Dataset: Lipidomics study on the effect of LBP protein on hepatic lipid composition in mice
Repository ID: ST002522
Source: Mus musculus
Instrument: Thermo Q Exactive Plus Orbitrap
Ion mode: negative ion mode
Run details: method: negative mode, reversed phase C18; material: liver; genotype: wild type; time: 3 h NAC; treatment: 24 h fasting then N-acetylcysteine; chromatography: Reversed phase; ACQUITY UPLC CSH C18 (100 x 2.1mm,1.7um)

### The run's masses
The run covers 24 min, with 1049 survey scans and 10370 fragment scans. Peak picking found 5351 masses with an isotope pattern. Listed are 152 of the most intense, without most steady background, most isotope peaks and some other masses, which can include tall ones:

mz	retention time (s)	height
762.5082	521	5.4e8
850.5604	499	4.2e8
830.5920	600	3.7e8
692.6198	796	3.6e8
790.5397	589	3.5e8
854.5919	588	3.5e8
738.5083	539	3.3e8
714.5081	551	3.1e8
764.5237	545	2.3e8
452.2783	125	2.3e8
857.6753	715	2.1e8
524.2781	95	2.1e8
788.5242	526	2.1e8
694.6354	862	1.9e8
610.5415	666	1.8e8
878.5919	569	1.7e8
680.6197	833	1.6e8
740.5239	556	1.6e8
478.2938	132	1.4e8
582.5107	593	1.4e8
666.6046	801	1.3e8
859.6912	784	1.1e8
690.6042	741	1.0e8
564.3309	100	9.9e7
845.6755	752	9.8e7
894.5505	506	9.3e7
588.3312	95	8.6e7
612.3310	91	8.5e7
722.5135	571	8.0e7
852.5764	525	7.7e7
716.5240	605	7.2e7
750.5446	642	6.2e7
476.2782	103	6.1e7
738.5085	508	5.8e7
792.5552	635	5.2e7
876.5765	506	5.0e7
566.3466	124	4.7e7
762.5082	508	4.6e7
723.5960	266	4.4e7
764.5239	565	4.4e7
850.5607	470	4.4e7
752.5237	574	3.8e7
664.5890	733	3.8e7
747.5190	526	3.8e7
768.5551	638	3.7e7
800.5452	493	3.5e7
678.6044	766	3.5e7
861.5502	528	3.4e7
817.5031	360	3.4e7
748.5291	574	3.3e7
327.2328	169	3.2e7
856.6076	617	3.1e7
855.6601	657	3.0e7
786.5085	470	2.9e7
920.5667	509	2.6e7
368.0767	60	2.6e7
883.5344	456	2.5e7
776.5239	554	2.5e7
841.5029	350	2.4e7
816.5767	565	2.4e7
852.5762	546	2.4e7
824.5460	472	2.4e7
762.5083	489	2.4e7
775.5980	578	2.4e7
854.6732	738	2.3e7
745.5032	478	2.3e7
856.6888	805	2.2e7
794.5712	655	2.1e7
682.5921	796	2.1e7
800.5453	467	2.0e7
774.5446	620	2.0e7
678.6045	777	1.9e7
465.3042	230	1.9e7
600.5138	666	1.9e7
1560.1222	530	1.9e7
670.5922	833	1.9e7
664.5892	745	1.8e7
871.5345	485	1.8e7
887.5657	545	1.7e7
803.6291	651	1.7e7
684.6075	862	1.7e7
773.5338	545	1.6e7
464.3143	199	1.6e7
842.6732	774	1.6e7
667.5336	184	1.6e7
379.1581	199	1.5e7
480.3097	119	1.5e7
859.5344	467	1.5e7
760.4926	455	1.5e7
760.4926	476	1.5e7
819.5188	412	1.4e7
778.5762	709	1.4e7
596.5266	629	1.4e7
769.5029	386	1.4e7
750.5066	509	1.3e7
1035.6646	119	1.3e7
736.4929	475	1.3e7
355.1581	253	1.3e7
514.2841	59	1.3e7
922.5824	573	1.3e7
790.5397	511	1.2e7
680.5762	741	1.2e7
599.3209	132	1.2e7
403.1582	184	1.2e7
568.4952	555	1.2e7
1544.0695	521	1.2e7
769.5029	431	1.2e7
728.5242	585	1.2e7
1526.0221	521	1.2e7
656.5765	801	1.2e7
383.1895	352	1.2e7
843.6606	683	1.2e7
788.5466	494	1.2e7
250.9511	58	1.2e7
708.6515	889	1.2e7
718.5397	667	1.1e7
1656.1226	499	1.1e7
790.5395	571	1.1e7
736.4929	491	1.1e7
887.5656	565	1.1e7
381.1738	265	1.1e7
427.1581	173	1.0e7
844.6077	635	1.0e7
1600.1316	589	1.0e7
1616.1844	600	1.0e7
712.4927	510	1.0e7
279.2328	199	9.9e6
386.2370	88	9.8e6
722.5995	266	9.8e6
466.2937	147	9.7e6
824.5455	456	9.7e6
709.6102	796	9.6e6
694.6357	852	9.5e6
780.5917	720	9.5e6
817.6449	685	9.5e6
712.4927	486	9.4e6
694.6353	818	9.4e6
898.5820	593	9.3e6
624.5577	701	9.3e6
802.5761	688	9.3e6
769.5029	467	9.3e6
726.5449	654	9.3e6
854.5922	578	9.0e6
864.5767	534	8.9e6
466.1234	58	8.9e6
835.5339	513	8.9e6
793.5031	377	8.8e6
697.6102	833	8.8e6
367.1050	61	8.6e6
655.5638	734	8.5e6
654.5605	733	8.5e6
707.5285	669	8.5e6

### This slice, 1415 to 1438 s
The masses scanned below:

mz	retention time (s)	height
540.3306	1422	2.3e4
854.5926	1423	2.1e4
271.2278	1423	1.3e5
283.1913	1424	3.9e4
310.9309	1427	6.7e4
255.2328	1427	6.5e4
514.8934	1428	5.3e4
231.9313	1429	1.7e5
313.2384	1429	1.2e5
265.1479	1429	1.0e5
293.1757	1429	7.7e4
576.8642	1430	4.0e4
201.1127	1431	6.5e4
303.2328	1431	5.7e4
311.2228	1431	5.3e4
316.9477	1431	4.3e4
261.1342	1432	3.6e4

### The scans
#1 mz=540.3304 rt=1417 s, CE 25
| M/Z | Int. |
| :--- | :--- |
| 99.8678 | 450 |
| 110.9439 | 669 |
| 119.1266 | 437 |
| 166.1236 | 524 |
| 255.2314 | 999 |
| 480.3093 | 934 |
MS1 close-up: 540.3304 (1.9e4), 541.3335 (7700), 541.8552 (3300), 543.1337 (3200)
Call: lysophosphatidylcholine; LPC 16:0; C24H50NO7P; [M+HCOO]-.
Peak assignments:
480.3093: C23H47NO7P- (loss of C2H4O2)
166.1236: C10H16NO-

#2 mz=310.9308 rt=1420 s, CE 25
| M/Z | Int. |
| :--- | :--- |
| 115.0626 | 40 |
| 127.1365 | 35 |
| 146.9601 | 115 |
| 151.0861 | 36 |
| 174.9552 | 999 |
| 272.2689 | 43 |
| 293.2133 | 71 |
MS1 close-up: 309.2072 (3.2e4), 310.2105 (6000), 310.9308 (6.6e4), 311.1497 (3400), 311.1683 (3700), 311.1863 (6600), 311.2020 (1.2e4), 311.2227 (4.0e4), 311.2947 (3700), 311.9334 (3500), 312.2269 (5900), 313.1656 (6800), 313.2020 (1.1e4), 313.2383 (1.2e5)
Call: Likely inorganic or metal-containing ion. The spectrum may be mixed.

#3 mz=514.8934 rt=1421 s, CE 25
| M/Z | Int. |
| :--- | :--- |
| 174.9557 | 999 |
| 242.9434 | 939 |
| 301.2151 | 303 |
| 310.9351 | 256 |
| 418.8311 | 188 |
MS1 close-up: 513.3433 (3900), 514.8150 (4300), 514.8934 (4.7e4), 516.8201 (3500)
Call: Likely inorganic or metal-containing ion.

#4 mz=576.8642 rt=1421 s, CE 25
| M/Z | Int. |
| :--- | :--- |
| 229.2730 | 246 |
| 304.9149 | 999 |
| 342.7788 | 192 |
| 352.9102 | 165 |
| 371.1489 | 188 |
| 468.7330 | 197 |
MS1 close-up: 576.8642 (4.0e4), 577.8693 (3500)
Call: Likely inorganic or metal-containing ion.

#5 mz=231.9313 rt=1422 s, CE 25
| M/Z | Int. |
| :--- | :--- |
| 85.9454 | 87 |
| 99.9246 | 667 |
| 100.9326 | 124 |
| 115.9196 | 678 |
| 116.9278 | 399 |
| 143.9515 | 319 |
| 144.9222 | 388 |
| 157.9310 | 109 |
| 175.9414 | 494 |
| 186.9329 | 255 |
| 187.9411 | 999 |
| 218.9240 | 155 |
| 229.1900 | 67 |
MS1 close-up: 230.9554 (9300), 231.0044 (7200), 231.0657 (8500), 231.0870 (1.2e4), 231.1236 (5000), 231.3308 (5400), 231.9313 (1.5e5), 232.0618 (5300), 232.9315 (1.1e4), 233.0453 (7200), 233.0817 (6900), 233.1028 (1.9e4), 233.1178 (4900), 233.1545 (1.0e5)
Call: Likely inorganic or metal-containing ion.

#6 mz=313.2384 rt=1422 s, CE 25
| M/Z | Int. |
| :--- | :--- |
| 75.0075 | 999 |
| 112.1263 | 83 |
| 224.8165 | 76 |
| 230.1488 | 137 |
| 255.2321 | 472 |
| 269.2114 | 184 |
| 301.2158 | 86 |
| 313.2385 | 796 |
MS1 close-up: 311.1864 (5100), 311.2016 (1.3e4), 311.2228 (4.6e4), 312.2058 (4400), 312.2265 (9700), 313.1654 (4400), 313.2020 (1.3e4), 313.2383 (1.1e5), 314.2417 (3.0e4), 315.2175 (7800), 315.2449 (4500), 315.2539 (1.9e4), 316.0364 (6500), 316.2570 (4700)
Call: C18H33O4-; most likely C18H34O4 as [M-H]-. No structure assigned.

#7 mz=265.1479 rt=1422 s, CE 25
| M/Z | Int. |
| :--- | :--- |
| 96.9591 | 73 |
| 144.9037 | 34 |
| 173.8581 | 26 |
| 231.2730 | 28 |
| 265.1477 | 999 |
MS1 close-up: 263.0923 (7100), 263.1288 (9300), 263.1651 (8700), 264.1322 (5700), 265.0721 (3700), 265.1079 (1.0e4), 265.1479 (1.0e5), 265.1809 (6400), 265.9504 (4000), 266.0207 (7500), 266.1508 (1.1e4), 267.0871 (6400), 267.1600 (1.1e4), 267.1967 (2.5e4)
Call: Likely inorganic or metal-containing ion. This scan alone may not settle the call.

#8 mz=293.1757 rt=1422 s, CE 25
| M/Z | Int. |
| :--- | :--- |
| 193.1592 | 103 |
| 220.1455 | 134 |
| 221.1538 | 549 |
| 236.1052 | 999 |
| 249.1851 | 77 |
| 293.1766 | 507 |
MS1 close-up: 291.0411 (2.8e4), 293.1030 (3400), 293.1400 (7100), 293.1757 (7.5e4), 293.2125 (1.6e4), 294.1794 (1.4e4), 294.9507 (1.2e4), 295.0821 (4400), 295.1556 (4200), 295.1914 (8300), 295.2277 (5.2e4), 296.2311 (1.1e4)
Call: C17H25O4-; most likely C17H26O4 as [M-H]-. No structure assigned.
Structure candidates for C17H26O4 [M-H]-, most likely first:
CC(C)(C)C1=CC(O)(CCC(=O)O)C=C(C(C)(C)C)C1=O 0.37
CCOC(=O)C1=CC(O)(C(C)(C)C)C(=O)C(C(C)(C)C)=C1 0.04
(3,5-ditert-butyl-4-hydroxyphenyl) 3-hydroxypropanoate, CC(C)(C)c1cc(OC(=O)CCO)cc(C(C)(C)C)c1O 0.04
something else 0.55
Peak assignments:
293.1766: C17H25O4- (precursor)
249.1851: C16H25O2- (loss of CO2)
236.1052: C13H16O4-•
221.1538: C14H21O2- (loss of C3H4O2)
193.1592: C13H21O- (loss of C4H4O3)

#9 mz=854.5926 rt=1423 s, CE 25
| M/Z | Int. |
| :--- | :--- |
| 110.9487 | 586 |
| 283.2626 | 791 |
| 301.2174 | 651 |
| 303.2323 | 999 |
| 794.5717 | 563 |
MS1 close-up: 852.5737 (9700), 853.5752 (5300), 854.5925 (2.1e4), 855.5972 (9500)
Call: Level 3: PC 18:0_20:4 | C46H84NO8P | [M+HCOO]-.
Peak assignments:
794.5717: C45H81NO8P- (loss of C2H4O2)
303.2323: C20H31O2-
301.2174: C20H29O2-

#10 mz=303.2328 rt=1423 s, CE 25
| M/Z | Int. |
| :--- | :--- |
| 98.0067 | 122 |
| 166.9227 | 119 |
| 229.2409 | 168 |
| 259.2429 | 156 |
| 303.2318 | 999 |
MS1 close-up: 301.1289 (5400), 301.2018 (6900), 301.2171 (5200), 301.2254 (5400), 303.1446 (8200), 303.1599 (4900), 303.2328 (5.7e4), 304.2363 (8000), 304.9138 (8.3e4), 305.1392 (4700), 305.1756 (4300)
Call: Best ion formula, uncertain: C20H31O2-. This scan alone may not settle the call.

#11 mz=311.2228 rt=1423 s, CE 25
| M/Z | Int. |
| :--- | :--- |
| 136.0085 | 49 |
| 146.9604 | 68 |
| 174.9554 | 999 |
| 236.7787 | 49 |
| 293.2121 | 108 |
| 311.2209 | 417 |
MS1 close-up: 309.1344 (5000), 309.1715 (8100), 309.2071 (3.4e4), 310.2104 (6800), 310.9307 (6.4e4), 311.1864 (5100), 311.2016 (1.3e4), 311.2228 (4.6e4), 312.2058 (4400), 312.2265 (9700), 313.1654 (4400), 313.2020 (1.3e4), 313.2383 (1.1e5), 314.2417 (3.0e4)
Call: Best ion formula, uncertain: C18H31O4-. Much of the strong signal is not assigned to this ion. The spectrum may be mixed.

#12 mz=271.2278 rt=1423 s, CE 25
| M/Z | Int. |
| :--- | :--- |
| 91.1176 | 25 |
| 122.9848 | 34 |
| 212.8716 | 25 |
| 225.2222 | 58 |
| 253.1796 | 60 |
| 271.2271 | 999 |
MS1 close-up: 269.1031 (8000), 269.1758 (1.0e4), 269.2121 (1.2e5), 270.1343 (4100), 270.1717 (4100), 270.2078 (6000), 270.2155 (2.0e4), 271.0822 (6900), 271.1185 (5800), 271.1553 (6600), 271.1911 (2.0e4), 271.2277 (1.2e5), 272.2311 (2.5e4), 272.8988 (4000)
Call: Best ion formula, uncertain: C16H31O3-.

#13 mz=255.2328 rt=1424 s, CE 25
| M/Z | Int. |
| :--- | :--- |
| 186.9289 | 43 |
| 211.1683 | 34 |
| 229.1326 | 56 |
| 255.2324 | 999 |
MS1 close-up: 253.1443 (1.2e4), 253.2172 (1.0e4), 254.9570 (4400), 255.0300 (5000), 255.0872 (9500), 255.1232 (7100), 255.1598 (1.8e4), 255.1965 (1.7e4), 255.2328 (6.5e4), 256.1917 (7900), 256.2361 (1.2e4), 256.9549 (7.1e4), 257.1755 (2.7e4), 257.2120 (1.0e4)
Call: Likely inorganic or metal-containing ion. This scan alone may not settle the call.

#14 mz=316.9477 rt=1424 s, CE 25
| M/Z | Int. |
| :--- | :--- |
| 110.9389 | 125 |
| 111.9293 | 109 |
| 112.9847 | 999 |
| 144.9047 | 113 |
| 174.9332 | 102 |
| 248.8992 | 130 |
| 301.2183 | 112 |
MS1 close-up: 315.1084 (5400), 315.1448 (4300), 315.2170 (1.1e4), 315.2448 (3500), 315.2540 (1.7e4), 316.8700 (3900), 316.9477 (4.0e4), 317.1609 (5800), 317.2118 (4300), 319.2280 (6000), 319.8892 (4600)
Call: Likely inorganic or metal-containing ion.

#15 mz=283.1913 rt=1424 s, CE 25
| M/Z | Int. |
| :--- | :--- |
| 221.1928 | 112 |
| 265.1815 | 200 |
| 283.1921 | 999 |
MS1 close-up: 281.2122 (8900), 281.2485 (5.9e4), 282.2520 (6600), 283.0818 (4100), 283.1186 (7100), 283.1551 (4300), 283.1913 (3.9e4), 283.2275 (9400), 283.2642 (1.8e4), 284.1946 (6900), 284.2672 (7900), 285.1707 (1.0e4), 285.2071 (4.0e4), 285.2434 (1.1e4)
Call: C16H27O4-; most likely C16H28O4 as [M-H]-. No structure assigned. Likely class: Fatty Acyls. The spectrum may be mixed.
Peak assignments:
283.1921: C16H27O4- (precursor)
265.1815: C16H25O3- (loss of H2O)

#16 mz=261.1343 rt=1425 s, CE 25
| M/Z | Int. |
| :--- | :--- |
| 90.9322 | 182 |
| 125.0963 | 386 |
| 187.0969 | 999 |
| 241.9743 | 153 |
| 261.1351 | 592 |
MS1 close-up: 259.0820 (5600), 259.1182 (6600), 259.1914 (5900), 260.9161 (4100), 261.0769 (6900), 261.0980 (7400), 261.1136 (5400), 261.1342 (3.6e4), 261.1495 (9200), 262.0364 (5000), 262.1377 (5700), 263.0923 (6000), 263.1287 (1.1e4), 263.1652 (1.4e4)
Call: Ion formula C12H21O6-; adduct and structure open. Likely class: Hydroxy acids and derivatives.
Peak assignments:
261.1351: C12H21O6- (precursor)
187.0969: C9H15O4- (loss of C3H6O2)
125.0963: C8H13O- (loss of C4H8O5)

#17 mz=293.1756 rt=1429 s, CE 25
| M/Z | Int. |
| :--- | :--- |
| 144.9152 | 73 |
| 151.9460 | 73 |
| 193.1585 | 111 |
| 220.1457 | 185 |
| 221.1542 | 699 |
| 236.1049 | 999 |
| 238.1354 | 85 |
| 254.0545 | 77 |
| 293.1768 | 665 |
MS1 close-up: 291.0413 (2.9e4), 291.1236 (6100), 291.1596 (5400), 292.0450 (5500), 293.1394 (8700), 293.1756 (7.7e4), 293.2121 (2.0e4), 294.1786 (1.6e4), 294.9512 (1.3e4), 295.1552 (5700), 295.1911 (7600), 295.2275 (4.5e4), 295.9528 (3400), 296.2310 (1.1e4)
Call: C17H25O4-; most likely C17H26O4 as [M-H]-. No structure assigned.
Structure candidates for C17H26O4 [M-H]-, most likely first:
CC(C)(C)C1=CC(O)(CCC(=O)O)C=C(C(C)(C)C)C1=O 0.36
CCOC(=O)C1=CC(O)(C(C)(C)C)C(=O)C(C(C)(C)C)=C1 0.04
(3,5-ditert-butyl-4-hydroxyphenyl) 3-hydroxypropanoate, CC(C)(C)c1cc(OC(=O)CCO)cc(C(C)(C)C)c1O 0.04
something else 0.56
Peak assignments:
293.1768: C17H25O4- (precursor)
236.1049: C13H16O4-•
221.1542: C14H21O2- (loss of C3H4O2)
220.1457: C14H20O2-•

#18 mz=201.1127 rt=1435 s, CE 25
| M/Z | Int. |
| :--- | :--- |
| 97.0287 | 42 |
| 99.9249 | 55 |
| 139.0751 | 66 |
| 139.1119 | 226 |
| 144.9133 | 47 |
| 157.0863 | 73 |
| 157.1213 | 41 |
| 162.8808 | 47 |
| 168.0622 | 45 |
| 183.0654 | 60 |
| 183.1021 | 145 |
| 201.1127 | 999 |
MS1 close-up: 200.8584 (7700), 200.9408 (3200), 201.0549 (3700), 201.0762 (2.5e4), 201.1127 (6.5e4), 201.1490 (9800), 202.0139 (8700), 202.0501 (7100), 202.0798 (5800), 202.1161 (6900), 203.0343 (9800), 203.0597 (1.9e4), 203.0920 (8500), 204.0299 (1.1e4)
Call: Best ion formula, uncertain: C10H17O4-.
Peak assignments:
201.1127: C10H17O4- (precursor)
183.1021: C10H15O3- (loss of H2O)
157.0863: C8H13O3- (loss of C2H4O)
139.1119: C9H15O- (loss of CH2O3)
97.0287: C5H5O2- (loss of C5H12O2)

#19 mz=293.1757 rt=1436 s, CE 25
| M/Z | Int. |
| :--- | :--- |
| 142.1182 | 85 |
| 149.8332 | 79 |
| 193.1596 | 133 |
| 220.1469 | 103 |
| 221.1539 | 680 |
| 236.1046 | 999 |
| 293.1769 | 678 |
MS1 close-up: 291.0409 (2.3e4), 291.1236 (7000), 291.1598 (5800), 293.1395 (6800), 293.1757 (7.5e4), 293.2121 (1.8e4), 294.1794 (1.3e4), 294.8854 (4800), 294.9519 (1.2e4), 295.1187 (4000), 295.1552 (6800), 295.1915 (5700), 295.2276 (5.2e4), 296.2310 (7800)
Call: Ion formula C17H25O4-; adduct and structure open.
Peak assignments:
293.1769: C17H25O4- (precursor)
236.1046: C13H16O4-•
221.1539: C14H21O2- (loss of C3H4O2)
220.1469: C14H20O2-•
193.1596: C13H21O- (loss of C4H4O3)

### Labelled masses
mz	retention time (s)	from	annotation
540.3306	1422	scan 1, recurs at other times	LPC 16:0, C24H50NO7P [M+HCOO]- (perhaps background, or a peak's tail)
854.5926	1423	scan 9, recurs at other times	PC 18:0_20:4, C46H84NO8P [M+HCOO]- (perhaps background, or a peak's tail)
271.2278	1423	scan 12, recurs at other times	tentatively C16H31O3- (perhaps background, or a peak's tail)
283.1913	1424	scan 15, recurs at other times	probably C16H28O4 [M-H]- (the spectrum may be mixed) (perhaps background, or a peak's tail)
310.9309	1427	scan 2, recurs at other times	probably an inorganic or metal-containing ion (perhaps background, or a peak's tail)
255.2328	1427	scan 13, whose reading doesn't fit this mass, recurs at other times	no label (perhaps background, or a peak's tail)
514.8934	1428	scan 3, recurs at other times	probably an inorganic or metal-containing ion (perhaps background, or a peak's tail)
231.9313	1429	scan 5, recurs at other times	probably an inorganic or metal-containing ion (perhaps background, or a peak's tail)
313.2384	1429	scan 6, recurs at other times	probably C18H34O4 [M-H]- (perhaps background, or a peak's tail)
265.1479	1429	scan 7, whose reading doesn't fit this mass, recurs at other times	no label (perhaps background, or a peak's tail)
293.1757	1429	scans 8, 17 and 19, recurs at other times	probably C17H26O4 [M-H]- (perhaps background, or a peak's tail)
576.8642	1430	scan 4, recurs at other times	probably an inorganic or metal-containing ion (perhaps background, or a peak's tail)
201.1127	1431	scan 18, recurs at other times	tentatively C10H17O4- (perhaps background, or a peak's tail)
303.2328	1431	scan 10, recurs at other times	tentatively C20H31O2- (perhaps background, or a peak's tail)
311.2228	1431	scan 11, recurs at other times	tentatively C18H31O4- (the spectrum may be mixed) (perhaps background, or a peak's tail)
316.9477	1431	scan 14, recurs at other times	probably an inorganic or metal-containing ion (perhaps background, or a peak's tail)
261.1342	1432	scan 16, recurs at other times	C12H21O6- (perhaps background, or a peak's tail)